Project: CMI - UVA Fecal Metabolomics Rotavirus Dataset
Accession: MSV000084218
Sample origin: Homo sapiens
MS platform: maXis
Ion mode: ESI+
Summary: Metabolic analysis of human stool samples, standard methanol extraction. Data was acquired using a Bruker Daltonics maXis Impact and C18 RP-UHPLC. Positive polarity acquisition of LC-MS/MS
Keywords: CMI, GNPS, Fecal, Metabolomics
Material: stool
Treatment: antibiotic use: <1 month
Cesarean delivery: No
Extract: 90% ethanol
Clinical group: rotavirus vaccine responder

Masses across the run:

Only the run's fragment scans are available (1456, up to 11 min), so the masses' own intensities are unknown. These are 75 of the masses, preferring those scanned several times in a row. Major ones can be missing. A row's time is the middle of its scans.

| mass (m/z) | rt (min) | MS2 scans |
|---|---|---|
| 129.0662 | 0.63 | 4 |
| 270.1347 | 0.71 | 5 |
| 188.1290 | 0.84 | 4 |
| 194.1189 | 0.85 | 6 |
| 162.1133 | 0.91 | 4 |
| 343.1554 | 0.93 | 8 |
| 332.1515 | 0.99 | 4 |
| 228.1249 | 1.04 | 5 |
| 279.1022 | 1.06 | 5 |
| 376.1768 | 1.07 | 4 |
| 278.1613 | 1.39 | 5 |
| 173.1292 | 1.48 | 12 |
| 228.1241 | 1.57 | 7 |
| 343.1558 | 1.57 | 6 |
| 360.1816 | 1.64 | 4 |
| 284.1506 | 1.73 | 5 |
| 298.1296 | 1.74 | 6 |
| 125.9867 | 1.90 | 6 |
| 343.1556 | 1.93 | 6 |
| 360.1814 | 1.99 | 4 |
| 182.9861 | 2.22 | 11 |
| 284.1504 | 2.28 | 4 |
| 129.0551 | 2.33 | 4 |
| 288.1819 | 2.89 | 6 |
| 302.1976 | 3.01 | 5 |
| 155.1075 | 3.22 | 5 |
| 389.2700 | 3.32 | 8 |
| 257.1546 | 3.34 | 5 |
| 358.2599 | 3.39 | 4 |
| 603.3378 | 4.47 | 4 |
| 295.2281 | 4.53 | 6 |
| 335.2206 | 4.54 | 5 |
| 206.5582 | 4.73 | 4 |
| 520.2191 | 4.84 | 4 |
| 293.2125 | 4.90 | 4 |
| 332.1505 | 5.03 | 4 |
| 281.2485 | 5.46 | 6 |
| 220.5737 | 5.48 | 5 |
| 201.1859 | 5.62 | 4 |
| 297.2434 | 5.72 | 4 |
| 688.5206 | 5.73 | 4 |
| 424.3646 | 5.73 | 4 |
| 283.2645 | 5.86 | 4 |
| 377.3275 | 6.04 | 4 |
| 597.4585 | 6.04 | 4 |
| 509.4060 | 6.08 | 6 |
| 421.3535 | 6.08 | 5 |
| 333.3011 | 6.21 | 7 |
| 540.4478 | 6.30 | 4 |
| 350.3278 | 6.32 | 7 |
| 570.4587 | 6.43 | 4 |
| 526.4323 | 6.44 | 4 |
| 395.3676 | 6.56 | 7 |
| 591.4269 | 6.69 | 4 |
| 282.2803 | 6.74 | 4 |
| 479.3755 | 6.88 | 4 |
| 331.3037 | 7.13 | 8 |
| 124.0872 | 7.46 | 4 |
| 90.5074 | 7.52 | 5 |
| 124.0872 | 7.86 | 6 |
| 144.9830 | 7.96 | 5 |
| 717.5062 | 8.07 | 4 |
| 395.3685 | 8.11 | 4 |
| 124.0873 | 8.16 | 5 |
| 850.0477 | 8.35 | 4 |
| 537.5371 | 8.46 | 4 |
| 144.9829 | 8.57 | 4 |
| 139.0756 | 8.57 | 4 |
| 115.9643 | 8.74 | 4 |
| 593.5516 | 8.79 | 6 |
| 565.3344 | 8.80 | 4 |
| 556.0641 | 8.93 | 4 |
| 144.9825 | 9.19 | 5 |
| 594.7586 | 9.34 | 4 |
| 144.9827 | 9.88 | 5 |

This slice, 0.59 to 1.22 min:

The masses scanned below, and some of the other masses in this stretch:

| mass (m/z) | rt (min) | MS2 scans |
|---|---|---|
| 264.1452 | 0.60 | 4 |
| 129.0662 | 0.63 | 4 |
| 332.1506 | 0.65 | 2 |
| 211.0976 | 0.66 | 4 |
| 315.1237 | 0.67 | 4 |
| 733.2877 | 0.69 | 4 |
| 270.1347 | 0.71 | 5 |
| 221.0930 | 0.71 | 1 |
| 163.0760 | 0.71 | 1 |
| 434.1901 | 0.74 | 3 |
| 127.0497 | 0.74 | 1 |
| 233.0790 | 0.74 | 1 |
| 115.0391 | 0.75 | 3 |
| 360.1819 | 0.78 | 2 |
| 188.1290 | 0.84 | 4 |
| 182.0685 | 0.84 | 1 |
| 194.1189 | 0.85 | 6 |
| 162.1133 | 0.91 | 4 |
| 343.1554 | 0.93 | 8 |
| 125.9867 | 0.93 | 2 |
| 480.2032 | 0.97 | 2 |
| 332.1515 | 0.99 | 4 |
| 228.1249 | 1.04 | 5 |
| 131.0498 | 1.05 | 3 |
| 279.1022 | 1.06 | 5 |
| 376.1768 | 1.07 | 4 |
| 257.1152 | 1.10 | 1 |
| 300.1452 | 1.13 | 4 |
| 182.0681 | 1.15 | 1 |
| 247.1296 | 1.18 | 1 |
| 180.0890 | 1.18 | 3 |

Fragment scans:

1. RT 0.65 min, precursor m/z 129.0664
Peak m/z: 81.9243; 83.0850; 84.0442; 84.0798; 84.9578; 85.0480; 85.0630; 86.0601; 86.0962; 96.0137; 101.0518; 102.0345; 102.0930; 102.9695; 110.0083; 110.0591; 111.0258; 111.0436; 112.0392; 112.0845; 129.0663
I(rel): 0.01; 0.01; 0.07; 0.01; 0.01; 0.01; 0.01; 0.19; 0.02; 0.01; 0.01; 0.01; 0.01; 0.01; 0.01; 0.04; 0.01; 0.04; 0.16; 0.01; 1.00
Likely formula C5H8N2O2 ([M+H]+, ion C5H9N2O2+). A better scan would help confirm this.
Ranked candidates for C5H8N2O2 [M+H]+: 5,6-dihydro thymine, CC1CNC(=O)NC1=O: 20% | 5-hydroxy-1,3,4,5-tetrahydro-1,3-diazepin-2-one, O=C1NC=CC(O)CN1: 6% | 3-(3-oxoaziridin-2-yl)propanamide, NC(=O)CCC1NC1=O: 3% | not listed: 71%
Annotated peaks: 84.0442: C4H6NO+ | 86.0601: C4H8NO+ | 112.0392: C5H6NO2+ | 129.0663: C5H9N2O2+ precursor

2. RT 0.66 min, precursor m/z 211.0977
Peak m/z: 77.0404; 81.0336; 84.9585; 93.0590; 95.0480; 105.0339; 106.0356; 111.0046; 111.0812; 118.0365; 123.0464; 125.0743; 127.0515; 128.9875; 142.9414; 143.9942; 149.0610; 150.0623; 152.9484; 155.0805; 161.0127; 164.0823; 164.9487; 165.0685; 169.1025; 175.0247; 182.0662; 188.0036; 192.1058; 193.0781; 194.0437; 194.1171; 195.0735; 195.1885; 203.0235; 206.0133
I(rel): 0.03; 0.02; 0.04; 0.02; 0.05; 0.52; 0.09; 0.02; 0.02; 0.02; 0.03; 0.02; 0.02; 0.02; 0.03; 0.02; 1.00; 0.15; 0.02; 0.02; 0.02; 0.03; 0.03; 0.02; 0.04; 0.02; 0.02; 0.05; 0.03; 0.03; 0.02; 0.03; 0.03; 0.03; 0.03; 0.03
[M+H]+ of C11H14O4, probably 2-(2-Hydroxyethoxy)ethyl benzoate, O=C(OCCOCCO)c1ccccc1. Likely class: Benzene and substituted derivatives. A better scan would help confirm this.
Ranked candidates for C11H14O4 [M+H]+: 2-(2-Hydroxyethoxy)ethyl benzoate, O=C(OCCOCCO)c1ccccc1: 77% | not listed: 23%
Annotated peaks: 105.0339: C7H5O+ benzoyl | 149.0610: C9H9O2+

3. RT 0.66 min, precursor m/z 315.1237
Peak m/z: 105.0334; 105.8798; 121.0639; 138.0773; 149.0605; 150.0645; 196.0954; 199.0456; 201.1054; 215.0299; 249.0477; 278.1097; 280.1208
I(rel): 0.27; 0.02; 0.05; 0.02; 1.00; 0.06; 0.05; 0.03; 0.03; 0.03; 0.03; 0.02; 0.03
Likely formula C18H18O5 ([M+H]+, ion C18H19O5+). A better scan would help confirm this.
Ranked candidates for C18H18O5 [M+H]+: Diethylene glycol dibenzoate, O=C(OCCOCCOC(=O)c1ccccc1)c1ccccc1: 31% | not listed: 69%
Annotated peaks: 105.0334: C7H5O+ | 149.0605: C9H9O2+

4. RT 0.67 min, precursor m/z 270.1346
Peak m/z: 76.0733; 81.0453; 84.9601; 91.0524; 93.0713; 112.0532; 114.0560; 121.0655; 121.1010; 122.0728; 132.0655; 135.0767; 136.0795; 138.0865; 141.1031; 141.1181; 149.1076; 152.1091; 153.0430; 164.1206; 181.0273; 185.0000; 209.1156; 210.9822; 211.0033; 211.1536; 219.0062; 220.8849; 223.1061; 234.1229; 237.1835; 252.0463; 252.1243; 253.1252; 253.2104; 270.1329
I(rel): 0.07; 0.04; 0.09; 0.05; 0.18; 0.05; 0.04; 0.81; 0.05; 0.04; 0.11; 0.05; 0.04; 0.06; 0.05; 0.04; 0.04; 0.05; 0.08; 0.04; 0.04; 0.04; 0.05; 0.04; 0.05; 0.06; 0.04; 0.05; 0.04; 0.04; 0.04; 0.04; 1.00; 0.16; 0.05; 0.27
Likely formula C13H19NO5 ([M+H]+, ion C13H20NO5+).
Annotated peaks: 93.0713: C7H9+ | 114.0560: C5H8NO2+ | 121.0655: C8H9O+ | 121.1010: C9H13+ | 132.0655: C5H10NO3+ | 252.1243: C13H18NO4+ | 270.1329: C13H20NO5+ precursor

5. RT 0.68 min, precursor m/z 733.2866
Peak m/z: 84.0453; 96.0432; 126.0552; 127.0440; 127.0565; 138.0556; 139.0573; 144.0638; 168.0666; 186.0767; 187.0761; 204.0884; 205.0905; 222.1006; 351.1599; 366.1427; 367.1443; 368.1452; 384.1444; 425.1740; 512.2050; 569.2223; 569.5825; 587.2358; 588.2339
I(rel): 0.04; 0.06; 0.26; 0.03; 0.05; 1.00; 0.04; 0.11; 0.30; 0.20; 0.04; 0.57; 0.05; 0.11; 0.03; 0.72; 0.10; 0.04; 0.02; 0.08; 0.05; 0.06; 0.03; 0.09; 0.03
Likely formula C28H48N2O20 ([M+H]+, ion C28H49N2O20+). Likely class: Organooxygen compounds.
Ranked candidates for C28H48N2O20 [M+H]+: ManGlcNAcFucGlcNAc, CC(=O)NC1C(OC2C(CO)OC(O)C(NC(C)=O)C2OC2OC(C)C(O)C(O)C2O)OC(CO)C(OC2OC(CO)C(O)C(O)C2O)C1O: 8% | Glycan Man1F, CC(=O)NC1C(O)OC(COC2OC(C)C(O)C(O)C2O)C(OC2OC(CO)C(OC3OC(CO)C(O)C(O)C3O)C(O)C2NC(C)=O)C1O: 6% | not listed: 86%
Annotated peaks: 126.0552: C6H8NO2+ | 138.0556: C7H8NO2+ | 168.0666: C8H10NO3+ | 186.0767: C8H12NO4+ | 204.0884: C8H14NO5+ | 222.1006: C11H14N2O3+• | 366.1427: C14H24NO10+ | 587.2358: C27H39O14+

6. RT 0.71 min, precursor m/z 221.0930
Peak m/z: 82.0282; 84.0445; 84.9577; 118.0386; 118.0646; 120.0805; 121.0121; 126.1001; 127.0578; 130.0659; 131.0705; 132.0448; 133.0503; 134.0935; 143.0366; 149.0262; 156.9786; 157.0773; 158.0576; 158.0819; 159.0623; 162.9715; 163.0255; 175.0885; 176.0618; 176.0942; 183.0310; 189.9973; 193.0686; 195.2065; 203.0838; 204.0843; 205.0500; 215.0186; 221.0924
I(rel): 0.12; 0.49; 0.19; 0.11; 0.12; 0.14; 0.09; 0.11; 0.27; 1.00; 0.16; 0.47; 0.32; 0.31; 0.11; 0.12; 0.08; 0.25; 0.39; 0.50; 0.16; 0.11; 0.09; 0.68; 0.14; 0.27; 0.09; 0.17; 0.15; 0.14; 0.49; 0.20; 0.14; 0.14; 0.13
Likely formula C11H12N2O3 ([M+H]+, ion C11H13N2O3+).

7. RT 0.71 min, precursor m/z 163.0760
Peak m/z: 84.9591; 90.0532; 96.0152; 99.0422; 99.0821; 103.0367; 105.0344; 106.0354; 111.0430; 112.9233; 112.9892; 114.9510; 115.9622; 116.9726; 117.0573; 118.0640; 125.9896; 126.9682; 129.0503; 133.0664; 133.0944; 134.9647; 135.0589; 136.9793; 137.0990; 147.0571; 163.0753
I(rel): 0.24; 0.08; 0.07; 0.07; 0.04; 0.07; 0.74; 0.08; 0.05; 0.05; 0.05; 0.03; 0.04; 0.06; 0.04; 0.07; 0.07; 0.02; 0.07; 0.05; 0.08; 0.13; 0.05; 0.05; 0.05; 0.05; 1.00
Likely formula C10H10O2 ([M+H]+, ion C10H11O2+).
Ranked candidates: Allyl benzoate, C=CCOC(=O)c1ccccc1 as [M+H]+: 11% | 2-hydroxypropyl benzoate, CC(O)COC(=O)c1ccccc1 as [M+H-H2O]+: 11% | Benzoylacetone, CC(=O)CC(=O)c1ccccc1 as [M+H]+: 9% | not listed: 69%
Annotated peaks: 105.0344: C7H5O+ | 163.0753: C10H11O2+ precursor

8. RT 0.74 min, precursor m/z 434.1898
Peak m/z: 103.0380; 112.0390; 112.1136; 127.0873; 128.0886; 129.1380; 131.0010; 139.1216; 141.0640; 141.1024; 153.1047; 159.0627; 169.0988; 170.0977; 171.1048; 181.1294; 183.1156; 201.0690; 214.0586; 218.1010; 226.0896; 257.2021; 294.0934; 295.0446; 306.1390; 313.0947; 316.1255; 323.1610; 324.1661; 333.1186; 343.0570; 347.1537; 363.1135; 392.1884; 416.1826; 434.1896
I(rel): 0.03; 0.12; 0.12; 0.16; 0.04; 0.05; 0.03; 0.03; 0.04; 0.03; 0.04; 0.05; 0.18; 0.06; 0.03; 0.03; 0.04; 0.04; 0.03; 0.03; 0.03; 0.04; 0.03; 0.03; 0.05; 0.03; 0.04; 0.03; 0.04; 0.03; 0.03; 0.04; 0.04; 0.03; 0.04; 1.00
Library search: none. Formula: undetermined. Fragments with one fitting formula: 170.0977 C12H12N+, 129.1380 C7H17N2+, 112.0390 C5H6NO2+.

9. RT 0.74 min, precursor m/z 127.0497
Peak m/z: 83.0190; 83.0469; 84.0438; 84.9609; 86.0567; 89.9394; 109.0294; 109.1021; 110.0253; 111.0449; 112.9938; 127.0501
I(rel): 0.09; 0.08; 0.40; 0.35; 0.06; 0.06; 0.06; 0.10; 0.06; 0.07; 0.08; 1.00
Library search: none. Formula: undetermined. Mass differences fit HNCO to 84.0438.

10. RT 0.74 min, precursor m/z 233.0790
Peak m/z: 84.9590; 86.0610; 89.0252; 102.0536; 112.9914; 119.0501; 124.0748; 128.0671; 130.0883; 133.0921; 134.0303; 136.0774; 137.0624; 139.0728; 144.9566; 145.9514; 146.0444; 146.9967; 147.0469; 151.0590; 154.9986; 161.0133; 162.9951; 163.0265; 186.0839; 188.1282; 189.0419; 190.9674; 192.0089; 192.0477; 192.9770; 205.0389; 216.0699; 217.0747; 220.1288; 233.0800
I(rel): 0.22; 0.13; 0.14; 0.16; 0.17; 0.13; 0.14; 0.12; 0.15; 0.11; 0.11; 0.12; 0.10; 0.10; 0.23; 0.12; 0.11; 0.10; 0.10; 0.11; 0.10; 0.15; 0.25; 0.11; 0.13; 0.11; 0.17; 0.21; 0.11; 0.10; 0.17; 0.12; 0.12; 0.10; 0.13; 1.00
Best ion formula, uncertain: C11H14NaO4+. Another ion of the same compound would help confirm this. Some main peaks are unassigned, so the spectrum may be mixed.

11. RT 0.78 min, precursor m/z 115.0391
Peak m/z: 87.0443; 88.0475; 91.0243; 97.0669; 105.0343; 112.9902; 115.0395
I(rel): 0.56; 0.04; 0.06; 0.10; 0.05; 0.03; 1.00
Likely formula C5H6O3 ([M+H]+, ion C5H7O3+).
Ranked candidates: glutaric anhydride, O=C1CCCC(=O)O1 as [M+H]+: 16% | Methylsuccinic anhydride, CC1CC(=O)OC1=O as [M+H]+: 5% | Glutaric acid, O=C(O)CCCC(=O)O as [M+H-H2O]+: 4% | not listed: 75%
Annotated peaks: 87.0443: C4H7O2+ | 115.0395: C5H7O3+ precursor

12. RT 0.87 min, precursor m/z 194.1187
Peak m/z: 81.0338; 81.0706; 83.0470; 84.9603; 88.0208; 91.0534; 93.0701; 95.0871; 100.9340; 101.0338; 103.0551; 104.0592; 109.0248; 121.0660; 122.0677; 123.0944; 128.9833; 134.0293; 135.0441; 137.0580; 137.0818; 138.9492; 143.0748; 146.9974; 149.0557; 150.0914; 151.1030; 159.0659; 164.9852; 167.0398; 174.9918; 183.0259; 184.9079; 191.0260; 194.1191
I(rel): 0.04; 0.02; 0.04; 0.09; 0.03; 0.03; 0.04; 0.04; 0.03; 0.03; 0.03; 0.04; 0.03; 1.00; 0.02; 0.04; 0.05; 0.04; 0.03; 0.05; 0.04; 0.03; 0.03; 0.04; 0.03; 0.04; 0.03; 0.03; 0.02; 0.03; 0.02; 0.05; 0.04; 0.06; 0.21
Composition C11H16NO2+; not identified further.
Annotated peaks: 121.0660: C8H9O+ | 150.0914: C9H12NO+ | 194.1191: C11H16NO2+ precursor

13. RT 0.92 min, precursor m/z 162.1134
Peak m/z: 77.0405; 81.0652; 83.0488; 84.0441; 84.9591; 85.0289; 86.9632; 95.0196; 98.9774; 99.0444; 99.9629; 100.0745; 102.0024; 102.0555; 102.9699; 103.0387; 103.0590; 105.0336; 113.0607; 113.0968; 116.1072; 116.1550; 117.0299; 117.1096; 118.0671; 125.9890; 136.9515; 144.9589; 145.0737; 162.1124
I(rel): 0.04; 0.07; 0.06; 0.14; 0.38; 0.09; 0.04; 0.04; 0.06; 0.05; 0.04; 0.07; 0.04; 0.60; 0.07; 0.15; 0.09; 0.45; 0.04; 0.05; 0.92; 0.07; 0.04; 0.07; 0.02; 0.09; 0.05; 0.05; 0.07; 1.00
Composition C7H16NO3+; not identified further. Likely class: Carboxylic acids and derivatives.
Annotated peaks: 83.0488: C5H7O+ | 84.0441: C4H6NO+ | 85.0289: C4H5O2+ | 99.0444: C5H7O2+ | 102.0555: C4H8NO2+ | 103.0387: C4H7O3+ | 113.0607: C6H9O2+ | 116.1072: C6H14NO+ | 162.1124: C7H16NO3+ precursor

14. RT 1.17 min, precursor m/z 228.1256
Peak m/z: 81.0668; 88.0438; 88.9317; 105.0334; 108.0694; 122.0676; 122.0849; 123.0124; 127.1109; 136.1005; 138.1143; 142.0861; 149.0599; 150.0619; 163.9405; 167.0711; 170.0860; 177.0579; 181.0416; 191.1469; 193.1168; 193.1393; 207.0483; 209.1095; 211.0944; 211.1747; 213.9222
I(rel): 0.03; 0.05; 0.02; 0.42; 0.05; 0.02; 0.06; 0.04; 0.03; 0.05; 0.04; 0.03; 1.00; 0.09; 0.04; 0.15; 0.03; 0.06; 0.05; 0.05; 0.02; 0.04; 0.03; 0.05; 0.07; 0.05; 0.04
Best ion formula, uncertain: C11H18NO4+. A better scan would help confirm this.
Ranked candidates for C11H14O4 [M+NH4]+: 2-(2-Hydroxyethoxy)ethyl benzoate, O=C(OCCOCCO)c1ccccc1: 27% | 2-(methoxymethoxy)ethyl benzoate, COCOCCOC(=O)c1ccccc1: 3% | not listed: 70%
Annotated peaks: 105.0334: C7H5O+ | 149.0599: C9H9O2+ | 167.0711: C9H11O3+

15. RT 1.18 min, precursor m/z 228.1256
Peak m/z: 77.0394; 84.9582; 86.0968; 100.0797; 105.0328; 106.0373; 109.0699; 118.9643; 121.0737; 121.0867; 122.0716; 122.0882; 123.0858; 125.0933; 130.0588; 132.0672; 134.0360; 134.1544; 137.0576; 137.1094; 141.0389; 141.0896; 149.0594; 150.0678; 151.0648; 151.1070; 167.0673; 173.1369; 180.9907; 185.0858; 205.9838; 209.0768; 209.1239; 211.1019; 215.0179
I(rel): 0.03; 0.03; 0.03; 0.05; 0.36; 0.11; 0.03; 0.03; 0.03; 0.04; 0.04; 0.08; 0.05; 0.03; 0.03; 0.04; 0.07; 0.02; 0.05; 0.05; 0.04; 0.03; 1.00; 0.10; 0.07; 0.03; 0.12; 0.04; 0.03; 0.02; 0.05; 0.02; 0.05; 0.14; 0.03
Best ion formula, uncertain: C11H18NO4+. A better scan would help confirm this.
Annotated peaks: 105.0328: C7H5O+ | 121.0867: C5H13O3+ | 149.0594: C9H9O2+ | 150.0678: C9H10O2+•

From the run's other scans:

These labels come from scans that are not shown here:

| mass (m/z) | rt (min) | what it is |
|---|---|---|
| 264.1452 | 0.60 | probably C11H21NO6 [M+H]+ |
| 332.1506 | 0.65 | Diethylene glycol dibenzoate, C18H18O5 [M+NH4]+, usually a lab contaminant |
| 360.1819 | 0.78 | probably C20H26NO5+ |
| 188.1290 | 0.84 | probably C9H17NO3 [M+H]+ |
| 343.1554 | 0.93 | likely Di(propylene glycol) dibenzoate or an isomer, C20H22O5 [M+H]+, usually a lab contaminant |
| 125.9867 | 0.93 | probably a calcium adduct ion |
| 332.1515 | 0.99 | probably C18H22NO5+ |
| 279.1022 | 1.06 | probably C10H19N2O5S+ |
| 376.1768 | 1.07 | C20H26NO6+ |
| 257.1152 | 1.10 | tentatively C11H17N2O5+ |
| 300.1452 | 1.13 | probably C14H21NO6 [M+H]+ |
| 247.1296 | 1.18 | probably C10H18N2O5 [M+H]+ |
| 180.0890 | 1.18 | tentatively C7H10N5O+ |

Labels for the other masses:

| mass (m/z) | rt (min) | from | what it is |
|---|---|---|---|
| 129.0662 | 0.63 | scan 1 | probably C5H8N2O2 [M+H]+ |
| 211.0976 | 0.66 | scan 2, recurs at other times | likely 2-(2-Hydroxyethoxy)ethyl benzoate, C11H14O4 [M+H]+, usually a lab contaminant (perhaps background, or a peak's tail) |
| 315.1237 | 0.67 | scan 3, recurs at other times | probably C18H18O5 [M+H]+ (perhaps background, or a peak's tail) |
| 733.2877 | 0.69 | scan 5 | probably C28H48N2O20 [M+H]+ |
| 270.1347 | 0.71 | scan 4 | probably C13H19NO5 [M+H]+ |
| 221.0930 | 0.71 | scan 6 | probably C11H12N2O3 [M+H]+ |
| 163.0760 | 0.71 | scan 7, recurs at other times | probably C10H10O2 [M+H]+ (perhaps background, or a peak's tail) |
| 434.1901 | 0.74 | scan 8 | unknown |
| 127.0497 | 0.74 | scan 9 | unknown |
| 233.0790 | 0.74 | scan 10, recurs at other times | tentatively C11H14NaO4+ (the spectrum may be mixed) (perhaps background, or a peak's tail) |
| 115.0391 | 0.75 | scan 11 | probably C5H6O3 [M+H]+ |
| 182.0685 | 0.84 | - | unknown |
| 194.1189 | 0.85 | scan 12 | C11H16NO2+ |
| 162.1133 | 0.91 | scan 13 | C7H16NO3+ |
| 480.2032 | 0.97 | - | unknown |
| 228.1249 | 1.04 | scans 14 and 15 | tentatively C11H18NO4+ |
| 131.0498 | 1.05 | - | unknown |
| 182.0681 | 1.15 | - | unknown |